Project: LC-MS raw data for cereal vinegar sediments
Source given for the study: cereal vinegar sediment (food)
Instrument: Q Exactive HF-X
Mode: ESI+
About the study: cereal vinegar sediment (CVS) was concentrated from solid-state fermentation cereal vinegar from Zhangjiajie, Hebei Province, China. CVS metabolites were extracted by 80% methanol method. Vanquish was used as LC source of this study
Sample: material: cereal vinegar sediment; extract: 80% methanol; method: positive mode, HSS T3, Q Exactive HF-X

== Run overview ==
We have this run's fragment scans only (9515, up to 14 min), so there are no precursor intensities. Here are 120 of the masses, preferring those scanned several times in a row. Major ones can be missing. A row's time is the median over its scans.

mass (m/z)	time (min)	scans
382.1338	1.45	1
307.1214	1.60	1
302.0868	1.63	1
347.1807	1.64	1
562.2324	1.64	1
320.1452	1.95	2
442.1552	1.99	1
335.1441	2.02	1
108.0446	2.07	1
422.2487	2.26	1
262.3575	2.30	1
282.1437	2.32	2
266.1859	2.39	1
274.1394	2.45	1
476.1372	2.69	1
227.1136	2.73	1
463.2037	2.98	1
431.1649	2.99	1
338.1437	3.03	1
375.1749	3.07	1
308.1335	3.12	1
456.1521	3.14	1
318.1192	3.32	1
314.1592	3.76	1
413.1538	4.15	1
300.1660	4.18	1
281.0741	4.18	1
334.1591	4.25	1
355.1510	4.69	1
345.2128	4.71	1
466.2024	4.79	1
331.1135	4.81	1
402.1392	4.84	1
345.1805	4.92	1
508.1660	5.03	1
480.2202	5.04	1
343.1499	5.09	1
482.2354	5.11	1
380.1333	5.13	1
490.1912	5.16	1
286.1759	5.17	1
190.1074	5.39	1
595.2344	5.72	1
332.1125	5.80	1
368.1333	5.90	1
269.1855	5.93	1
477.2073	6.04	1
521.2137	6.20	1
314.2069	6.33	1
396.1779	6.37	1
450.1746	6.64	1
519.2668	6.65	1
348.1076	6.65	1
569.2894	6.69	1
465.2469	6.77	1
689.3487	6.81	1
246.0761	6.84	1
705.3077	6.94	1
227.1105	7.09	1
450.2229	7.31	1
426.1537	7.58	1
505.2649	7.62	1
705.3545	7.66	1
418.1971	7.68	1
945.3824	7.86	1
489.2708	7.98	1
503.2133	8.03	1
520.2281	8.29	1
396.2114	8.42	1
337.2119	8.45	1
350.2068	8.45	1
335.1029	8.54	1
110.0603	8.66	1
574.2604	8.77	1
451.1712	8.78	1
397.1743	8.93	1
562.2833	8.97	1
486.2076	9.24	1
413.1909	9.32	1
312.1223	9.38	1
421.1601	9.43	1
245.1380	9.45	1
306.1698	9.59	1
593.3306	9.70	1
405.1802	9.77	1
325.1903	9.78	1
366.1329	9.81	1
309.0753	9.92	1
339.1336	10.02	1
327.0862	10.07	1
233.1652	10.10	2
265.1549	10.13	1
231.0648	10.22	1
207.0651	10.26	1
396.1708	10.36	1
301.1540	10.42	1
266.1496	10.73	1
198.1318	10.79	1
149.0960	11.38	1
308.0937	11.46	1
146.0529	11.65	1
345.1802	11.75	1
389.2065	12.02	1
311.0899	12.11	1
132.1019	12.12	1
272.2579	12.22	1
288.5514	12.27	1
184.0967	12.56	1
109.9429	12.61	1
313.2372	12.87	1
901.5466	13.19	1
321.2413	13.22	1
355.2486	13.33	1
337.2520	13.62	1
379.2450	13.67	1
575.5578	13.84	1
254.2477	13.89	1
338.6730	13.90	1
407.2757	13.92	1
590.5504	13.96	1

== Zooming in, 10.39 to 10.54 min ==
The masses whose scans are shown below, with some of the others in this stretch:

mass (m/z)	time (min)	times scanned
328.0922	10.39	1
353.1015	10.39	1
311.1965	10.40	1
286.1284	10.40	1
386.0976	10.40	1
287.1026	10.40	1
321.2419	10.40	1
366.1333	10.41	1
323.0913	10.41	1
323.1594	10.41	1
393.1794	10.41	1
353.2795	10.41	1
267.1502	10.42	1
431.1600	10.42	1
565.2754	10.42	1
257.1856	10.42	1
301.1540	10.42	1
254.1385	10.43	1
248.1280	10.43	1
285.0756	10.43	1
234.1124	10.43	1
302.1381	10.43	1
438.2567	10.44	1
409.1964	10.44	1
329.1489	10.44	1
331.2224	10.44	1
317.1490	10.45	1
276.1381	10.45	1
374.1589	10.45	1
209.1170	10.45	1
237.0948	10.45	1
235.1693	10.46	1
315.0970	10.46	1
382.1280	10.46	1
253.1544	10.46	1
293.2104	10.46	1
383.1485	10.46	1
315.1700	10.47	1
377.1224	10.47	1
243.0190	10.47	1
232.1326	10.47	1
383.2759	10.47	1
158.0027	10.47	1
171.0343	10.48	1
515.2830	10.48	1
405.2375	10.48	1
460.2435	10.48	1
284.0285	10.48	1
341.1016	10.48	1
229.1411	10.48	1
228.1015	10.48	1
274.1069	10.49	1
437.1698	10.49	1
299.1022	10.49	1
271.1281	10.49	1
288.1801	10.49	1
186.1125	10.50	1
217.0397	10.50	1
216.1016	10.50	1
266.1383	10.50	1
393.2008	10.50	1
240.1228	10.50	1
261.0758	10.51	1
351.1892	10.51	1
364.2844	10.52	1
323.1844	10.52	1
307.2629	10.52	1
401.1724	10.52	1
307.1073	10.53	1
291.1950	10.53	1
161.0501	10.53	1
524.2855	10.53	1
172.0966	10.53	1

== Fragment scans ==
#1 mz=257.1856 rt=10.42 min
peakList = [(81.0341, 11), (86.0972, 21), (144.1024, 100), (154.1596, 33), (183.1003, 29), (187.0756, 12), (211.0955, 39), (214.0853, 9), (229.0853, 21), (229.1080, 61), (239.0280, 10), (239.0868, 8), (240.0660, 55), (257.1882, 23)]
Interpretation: Tentative composition C13H25N2O3+.

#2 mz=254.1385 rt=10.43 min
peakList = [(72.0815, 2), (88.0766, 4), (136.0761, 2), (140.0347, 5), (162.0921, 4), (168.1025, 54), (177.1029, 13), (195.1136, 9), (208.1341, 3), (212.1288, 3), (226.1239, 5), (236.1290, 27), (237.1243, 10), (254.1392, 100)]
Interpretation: Composition C13H20NO4+; not identified further.

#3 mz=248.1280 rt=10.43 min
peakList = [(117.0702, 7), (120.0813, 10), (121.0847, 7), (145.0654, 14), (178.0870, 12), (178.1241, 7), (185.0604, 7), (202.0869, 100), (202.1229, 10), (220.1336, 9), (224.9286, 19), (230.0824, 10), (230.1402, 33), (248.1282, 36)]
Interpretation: Composition C14H18NO3+; not identified further.

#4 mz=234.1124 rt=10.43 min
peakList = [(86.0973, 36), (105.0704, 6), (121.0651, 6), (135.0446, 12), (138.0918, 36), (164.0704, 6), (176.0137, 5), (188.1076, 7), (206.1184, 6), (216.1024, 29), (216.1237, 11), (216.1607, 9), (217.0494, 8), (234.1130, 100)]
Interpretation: Composition C13H16NO3+; not identified further.

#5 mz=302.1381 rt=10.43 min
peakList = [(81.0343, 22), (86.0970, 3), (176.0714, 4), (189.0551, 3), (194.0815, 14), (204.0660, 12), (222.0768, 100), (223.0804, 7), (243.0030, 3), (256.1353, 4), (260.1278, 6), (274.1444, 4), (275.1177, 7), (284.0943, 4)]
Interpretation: Composition C17H20NO4+; not identified further.

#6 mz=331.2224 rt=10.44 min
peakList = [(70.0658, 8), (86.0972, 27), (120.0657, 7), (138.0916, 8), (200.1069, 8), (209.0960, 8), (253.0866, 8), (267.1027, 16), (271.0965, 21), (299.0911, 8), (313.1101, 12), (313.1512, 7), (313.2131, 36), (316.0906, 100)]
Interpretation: Precursor loses H2O to 313.2131. Tentative composition C16H31N2O5+. A better scan would help confirm this. Much of the strong signal is not assigned to this ion.

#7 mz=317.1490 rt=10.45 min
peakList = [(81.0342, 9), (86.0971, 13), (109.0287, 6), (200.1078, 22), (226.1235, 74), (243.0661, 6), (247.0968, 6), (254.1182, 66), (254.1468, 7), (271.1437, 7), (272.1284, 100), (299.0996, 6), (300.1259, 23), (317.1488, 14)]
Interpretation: Ion C17H21N2O4+, likely [M+H]+ of C17H20N2O4; structure open.

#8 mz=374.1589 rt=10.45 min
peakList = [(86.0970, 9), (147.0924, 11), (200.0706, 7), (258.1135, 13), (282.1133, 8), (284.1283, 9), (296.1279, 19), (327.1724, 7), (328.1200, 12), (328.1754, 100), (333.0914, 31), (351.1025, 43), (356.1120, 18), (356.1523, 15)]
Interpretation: Precursor loses C2H6O to 328.1200. Fragments with one fitting formula: 147.0924 C9H11N2+, 86.0970 C5H12N+. Formula: undetermined. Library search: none.

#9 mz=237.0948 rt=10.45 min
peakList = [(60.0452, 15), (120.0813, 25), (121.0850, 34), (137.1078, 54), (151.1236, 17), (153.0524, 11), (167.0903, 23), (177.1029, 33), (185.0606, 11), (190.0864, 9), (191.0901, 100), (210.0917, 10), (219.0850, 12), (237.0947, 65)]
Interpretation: Precursor loses H2O to 219.0850, CH2O2 to 191.0901. Composition C12H14NO4+; not identified further. What was isolated is the M+1 isotope of that ion.

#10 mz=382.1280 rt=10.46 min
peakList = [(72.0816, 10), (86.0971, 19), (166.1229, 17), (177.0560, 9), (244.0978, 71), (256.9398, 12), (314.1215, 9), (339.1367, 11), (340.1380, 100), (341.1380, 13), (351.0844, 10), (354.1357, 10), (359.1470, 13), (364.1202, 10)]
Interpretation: Precursor loses CO to 354.1357. Fragments with one fitting formula: 86.0971 C5H12N+, 72.0816 C4H10N+. Possible markers: 86.0971 (leucine or isoleucine immonium). Formula: undetermined. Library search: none.

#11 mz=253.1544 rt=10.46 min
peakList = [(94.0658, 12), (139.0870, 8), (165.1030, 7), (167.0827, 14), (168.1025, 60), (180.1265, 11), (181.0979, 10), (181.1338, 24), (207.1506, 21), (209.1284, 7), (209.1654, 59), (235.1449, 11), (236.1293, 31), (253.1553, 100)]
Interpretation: Tentative composition C13H21N2O3+.

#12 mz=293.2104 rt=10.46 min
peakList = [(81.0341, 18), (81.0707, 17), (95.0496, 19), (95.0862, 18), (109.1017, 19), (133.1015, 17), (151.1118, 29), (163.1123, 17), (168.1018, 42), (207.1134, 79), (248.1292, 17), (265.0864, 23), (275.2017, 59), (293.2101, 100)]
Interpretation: Precursor loses H2O to 275.2017. Fragments with one fitting formula: 109.1017 C8H13+, 95.0862 C7H11+, 95.0496 C6H7O+, 81.0707 C6H9+, 81.0341 C5H5O+. Formula: undetermined. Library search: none.

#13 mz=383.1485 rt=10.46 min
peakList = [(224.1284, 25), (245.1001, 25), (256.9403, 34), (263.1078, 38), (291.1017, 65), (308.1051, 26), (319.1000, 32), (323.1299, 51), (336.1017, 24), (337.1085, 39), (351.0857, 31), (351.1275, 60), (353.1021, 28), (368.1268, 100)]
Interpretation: Reads as metal adduct ion.

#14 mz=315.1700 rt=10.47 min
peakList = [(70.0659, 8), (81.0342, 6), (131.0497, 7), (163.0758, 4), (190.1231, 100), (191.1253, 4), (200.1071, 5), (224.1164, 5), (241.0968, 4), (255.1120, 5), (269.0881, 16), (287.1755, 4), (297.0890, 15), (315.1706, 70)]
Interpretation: Composition C18H23N2O3+; not identified further.

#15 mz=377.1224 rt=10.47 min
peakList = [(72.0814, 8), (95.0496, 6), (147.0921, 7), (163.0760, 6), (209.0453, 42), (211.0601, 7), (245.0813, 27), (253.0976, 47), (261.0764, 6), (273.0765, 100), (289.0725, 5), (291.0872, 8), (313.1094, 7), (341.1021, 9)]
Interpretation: Precursor loses C5H8O4 to 245.0813. Ion C19H21O8+, likely [M+H]+ of C19H20O8; structure open.

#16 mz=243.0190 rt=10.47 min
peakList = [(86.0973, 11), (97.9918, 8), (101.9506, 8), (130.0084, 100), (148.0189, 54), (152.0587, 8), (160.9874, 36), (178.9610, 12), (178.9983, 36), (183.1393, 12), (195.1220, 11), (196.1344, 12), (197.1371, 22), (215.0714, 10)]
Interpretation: Formula: undetermined. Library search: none.

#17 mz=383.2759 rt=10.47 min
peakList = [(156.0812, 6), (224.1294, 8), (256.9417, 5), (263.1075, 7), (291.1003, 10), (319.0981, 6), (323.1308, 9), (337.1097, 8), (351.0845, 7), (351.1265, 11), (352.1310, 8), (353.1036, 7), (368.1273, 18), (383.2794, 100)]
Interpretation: Fragments with one fitting formula: 156.0812 C11H10N+. Formula: undetermined. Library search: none.

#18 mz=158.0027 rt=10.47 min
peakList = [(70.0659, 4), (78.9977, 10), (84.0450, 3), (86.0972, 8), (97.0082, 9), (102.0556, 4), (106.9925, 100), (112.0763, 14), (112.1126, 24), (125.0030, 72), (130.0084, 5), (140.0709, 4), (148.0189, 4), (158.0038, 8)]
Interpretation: Formula: undetermined. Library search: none.

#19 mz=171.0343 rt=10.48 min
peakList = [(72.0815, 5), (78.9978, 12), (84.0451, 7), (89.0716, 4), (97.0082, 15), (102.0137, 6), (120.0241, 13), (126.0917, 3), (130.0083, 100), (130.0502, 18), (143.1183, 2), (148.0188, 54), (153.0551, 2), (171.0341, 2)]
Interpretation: Fragments with one fitting formula: 84.0451 C4H6NO+. Formula: undetermined. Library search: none.

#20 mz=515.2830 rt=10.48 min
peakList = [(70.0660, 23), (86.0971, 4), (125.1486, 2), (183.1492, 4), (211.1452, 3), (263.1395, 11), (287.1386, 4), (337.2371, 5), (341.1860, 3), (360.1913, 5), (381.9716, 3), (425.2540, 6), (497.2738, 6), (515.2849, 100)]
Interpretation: Precursor loses H2O to 497.2738. Fragments with one fitting formula: 86.0971 C5H12N+, 70.0660 C4H8N+. Possible markers: 86.0971 (leucine or isoleucine immonium), 70.0660 (proline immonium). Tentative formulas, best first: C25H40N4NaO6+, score 0.10. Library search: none.

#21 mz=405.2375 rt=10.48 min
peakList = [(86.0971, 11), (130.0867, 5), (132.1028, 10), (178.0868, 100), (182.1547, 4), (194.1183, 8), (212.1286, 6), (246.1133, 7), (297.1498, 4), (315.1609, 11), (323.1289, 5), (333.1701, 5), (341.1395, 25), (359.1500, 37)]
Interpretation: Fragments with one fitting formula: 132.1028 C6H14NO2+, 130.0867 C6H12NO2+, 86.0971 C5H12N+. Formula: undetermined. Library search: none.

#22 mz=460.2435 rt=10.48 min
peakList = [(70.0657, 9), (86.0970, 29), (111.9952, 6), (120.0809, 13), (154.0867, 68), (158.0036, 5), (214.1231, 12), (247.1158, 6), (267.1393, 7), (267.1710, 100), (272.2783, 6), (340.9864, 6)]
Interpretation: Fragments with one fitting formula: 154.0867 C8H12NO2+, 120.0809 C8H10N+, 86.0970 C5H12N+, 70.0657 C4H8N+. Possible markers: 86.0970 (leucine or isoleucine immonium). Tentative formulas, best first: C24H34N3O6+, score 0.55. The first would be C24H33N3O6 as [M+H]+. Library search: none.

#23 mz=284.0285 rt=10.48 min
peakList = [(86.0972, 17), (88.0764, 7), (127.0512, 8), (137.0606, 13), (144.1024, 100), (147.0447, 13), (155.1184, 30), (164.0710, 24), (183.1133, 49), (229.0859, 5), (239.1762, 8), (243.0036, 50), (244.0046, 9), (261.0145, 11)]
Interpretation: Fragments with one fitting formula: 127.0512 C5H7N2O2+. Formula: undetermined. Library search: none.

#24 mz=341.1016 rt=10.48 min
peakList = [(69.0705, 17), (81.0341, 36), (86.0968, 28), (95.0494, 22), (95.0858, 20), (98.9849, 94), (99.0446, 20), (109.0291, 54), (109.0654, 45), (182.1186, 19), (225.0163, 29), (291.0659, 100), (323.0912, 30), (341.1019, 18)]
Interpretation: Fragments with one fitting formula: 109.0654 C7H9O+, 109.0291 C6H5O2+, 95.0494 C6H7O+, 86.0968 C5H12N+, 81.0341 C5H5O+. Possible markers: 86.0968 (leucine or isoleucine immonium). Formula: undetermined. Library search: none.

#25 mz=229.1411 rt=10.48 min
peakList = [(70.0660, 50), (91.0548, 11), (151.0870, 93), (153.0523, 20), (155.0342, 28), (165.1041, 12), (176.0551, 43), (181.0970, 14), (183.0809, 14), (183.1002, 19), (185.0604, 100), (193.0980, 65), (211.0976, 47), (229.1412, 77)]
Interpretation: Precursor loses C2H6O to 183.1002. Formula: undetermined. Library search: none.

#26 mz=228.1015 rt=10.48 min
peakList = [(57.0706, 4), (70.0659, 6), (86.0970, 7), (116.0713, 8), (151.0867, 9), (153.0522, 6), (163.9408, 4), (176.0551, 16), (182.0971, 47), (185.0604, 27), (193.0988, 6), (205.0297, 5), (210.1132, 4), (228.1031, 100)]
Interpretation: Precursor loses CH2O2 to 182.0971. Tentative composition C14H14NO2+.

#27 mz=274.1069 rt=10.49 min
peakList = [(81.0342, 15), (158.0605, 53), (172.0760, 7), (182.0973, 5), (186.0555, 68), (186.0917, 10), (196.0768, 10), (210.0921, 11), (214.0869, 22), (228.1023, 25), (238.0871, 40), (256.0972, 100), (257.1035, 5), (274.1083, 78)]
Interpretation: Composition C15H16NO4+; not identified further.

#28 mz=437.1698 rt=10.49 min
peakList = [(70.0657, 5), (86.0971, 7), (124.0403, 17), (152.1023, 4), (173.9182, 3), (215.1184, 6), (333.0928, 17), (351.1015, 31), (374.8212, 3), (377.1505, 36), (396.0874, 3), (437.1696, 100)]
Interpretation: Precursor loses C2H4O2 to 377.1505. Fragments with one fitting formula: 124.0403 C6H6NO2+, 86.0971 C5H12N+, 70.0657 C4H8N+. Possible markers: 86.0971 (leucine or isoleucine immonium). Tentative formulas, best first: C16H29N4O8S+, score 0.17. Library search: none.

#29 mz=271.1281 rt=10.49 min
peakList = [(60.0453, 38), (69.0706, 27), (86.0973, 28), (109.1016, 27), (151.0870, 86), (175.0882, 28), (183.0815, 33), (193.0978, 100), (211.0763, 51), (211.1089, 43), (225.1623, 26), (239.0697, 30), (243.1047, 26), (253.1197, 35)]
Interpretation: Precursor loses H2O to 253.1197, C2H4O2 to 211.1089. Fragments with one fitting formula: 151.0870 C8H11N2O+, 109.1016 C8H13+, 86.0973 C5H12N+, 69.0706 C5H9+. Possible markers: 86.0973 (leucine or isoleucine immonium). Formula: undetermined. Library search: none.

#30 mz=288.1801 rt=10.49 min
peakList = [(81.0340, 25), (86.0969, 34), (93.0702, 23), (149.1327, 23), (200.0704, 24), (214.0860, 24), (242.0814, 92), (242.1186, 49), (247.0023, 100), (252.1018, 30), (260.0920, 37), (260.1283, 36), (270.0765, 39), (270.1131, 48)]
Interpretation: Fragments with one fitting formula: 149.1327 C11H17+, 93.0702 C7H9+, 86.0969 C5H12N+, 81.0340 C5H5O+. Possible markers: 86.0969 (leucine or isoleucine immonium). Formula: undetermined. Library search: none.

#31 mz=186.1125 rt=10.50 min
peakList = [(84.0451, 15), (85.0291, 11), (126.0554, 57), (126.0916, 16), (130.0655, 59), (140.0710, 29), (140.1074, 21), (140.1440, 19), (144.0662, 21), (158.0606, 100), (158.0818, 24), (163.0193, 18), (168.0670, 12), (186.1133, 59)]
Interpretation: Precursor loses C2H4 to 158.0818, C3H6 to 144.0662, CH2O2 to 140.1074, C2H6O to 140.0710. Composition C9H16NO3+; not identified further.

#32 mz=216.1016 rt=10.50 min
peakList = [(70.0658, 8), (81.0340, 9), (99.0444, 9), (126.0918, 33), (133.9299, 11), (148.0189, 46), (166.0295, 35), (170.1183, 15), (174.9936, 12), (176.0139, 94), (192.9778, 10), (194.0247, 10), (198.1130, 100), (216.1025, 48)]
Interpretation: Reads as metal adduct ion.

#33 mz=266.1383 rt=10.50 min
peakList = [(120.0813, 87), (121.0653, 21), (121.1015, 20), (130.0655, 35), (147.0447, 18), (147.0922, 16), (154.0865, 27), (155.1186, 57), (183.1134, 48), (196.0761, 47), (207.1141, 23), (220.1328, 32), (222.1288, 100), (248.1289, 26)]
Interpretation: Precursor loses H2O to 248.1289, C6H10O4 to 120.0813. Composition C14H20NO4+; not identified further. A better scan would help confirm this.

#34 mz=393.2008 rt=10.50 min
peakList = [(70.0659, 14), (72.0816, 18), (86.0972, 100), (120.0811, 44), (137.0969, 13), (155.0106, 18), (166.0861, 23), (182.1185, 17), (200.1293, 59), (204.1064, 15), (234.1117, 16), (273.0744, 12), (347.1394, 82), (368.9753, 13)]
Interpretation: Fragments with one fitting formula: 137.0969 C9H13O+, 120.0811 C8H10N+, 86.0972 C5H12N+, 72.0816 C4H10N+, 70.0659 C4H8N+. Possible markers: 120.0811 (phenylalanine immonium), 86.0972 (leucine or isoleucine immonium). Formula: undetermined. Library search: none.

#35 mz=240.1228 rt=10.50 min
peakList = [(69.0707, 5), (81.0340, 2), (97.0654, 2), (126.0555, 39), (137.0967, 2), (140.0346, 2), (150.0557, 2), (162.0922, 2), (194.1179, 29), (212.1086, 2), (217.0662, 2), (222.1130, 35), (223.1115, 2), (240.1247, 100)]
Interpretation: Ion C12H18NO4+, likely [M+H]+ of C12H17NO4; structure open.

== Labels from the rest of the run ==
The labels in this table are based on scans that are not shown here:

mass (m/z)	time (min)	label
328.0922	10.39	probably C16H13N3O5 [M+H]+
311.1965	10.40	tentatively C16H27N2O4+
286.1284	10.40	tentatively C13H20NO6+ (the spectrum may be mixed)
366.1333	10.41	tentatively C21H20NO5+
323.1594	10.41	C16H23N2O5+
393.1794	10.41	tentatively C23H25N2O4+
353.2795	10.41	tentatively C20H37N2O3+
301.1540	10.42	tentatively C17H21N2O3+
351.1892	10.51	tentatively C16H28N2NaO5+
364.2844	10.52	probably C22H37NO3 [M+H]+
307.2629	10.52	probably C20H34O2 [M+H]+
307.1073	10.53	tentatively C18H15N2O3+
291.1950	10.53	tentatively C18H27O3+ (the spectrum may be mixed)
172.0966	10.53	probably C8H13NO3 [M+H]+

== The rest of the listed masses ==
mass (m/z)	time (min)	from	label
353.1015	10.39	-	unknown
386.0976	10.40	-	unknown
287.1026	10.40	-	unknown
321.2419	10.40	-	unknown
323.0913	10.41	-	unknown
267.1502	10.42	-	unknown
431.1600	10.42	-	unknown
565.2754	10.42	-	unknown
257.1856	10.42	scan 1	tentatively C13H25N2O3+
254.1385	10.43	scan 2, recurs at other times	C13H20NO4+ (perhaps background, or a peak's tail)
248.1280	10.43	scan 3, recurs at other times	C14H18NO3+ (perhaps background, or a peak's tail)
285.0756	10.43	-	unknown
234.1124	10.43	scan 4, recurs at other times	C13H16NO3+ (perhaps background, or a peak's tail)
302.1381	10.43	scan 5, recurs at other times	C17H20NO4+ (perhaps background, or a peak's tail)
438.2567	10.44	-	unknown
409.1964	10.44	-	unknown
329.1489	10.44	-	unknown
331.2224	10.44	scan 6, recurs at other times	tentatively C16H31N2O5+ (the spectrum may be mixed) (perhaps background, or a peak's tail)
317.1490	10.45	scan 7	probably C17H20N2O4 [M+H]+
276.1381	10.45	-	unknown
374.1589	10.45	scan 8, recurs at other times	unknown (perhaps background, or a peak's tail)
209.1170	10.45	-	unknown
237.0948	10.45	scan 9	perhaps an isotope peak of C12H14NO4+
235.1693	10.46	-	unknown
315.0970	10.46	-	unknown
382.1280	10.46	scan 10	unknown
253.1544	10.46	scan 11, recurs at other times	tentatively C13H21N2O3+ (perhaps background, or a peak's tail)
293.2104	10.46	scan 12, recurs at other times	unknown (perhaps background, or a peak's tail)
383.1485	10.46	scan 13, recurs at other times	probably a metal adduct ion (perhaps background, or a peak's tail)
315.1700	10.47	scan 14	C18H23N2O3+
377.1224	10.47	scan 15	probably C19H20O8 [M+H]+
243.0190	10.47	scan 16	unknown
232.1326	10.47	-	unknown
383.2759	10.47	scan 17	unknown
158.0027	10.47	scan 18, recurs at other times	unknown (perhaps background, or a peak's tail)
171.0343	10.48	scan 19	unknown
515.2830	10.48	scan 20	unknown
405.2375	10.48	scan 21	unknown
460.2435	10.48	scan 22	unknown
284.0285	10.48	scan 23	unknown
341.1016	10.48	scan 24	unknown
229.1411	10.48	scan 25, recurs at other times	unknown (perhaps background, or a peak's tail)
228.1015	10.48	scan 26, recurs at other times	tentatively C14H14NO2+ (perhaps background, or a peak's tail)
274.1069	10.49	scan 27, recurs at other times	C15H16NO4+ (perhaps background, or a peak's tail)
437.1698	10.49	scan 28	unknown
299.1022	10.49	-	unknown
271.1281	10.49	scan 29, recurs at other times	unknown (perhaps background, or a peak's tail)
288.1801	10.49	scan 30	unknown
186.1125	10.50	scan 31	probably C9H16NO3+
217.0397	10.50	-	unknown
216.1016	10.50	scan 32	probably a metal adduct ion
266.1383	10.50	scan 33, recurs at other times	probably C14H20NO4+ (perhaps background, or a peak's tail)
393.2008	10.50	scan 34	unknown
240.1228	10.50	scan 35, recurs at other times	probably C12H17NO4 [M+H]+ (perhaps background, or a peak's tail)
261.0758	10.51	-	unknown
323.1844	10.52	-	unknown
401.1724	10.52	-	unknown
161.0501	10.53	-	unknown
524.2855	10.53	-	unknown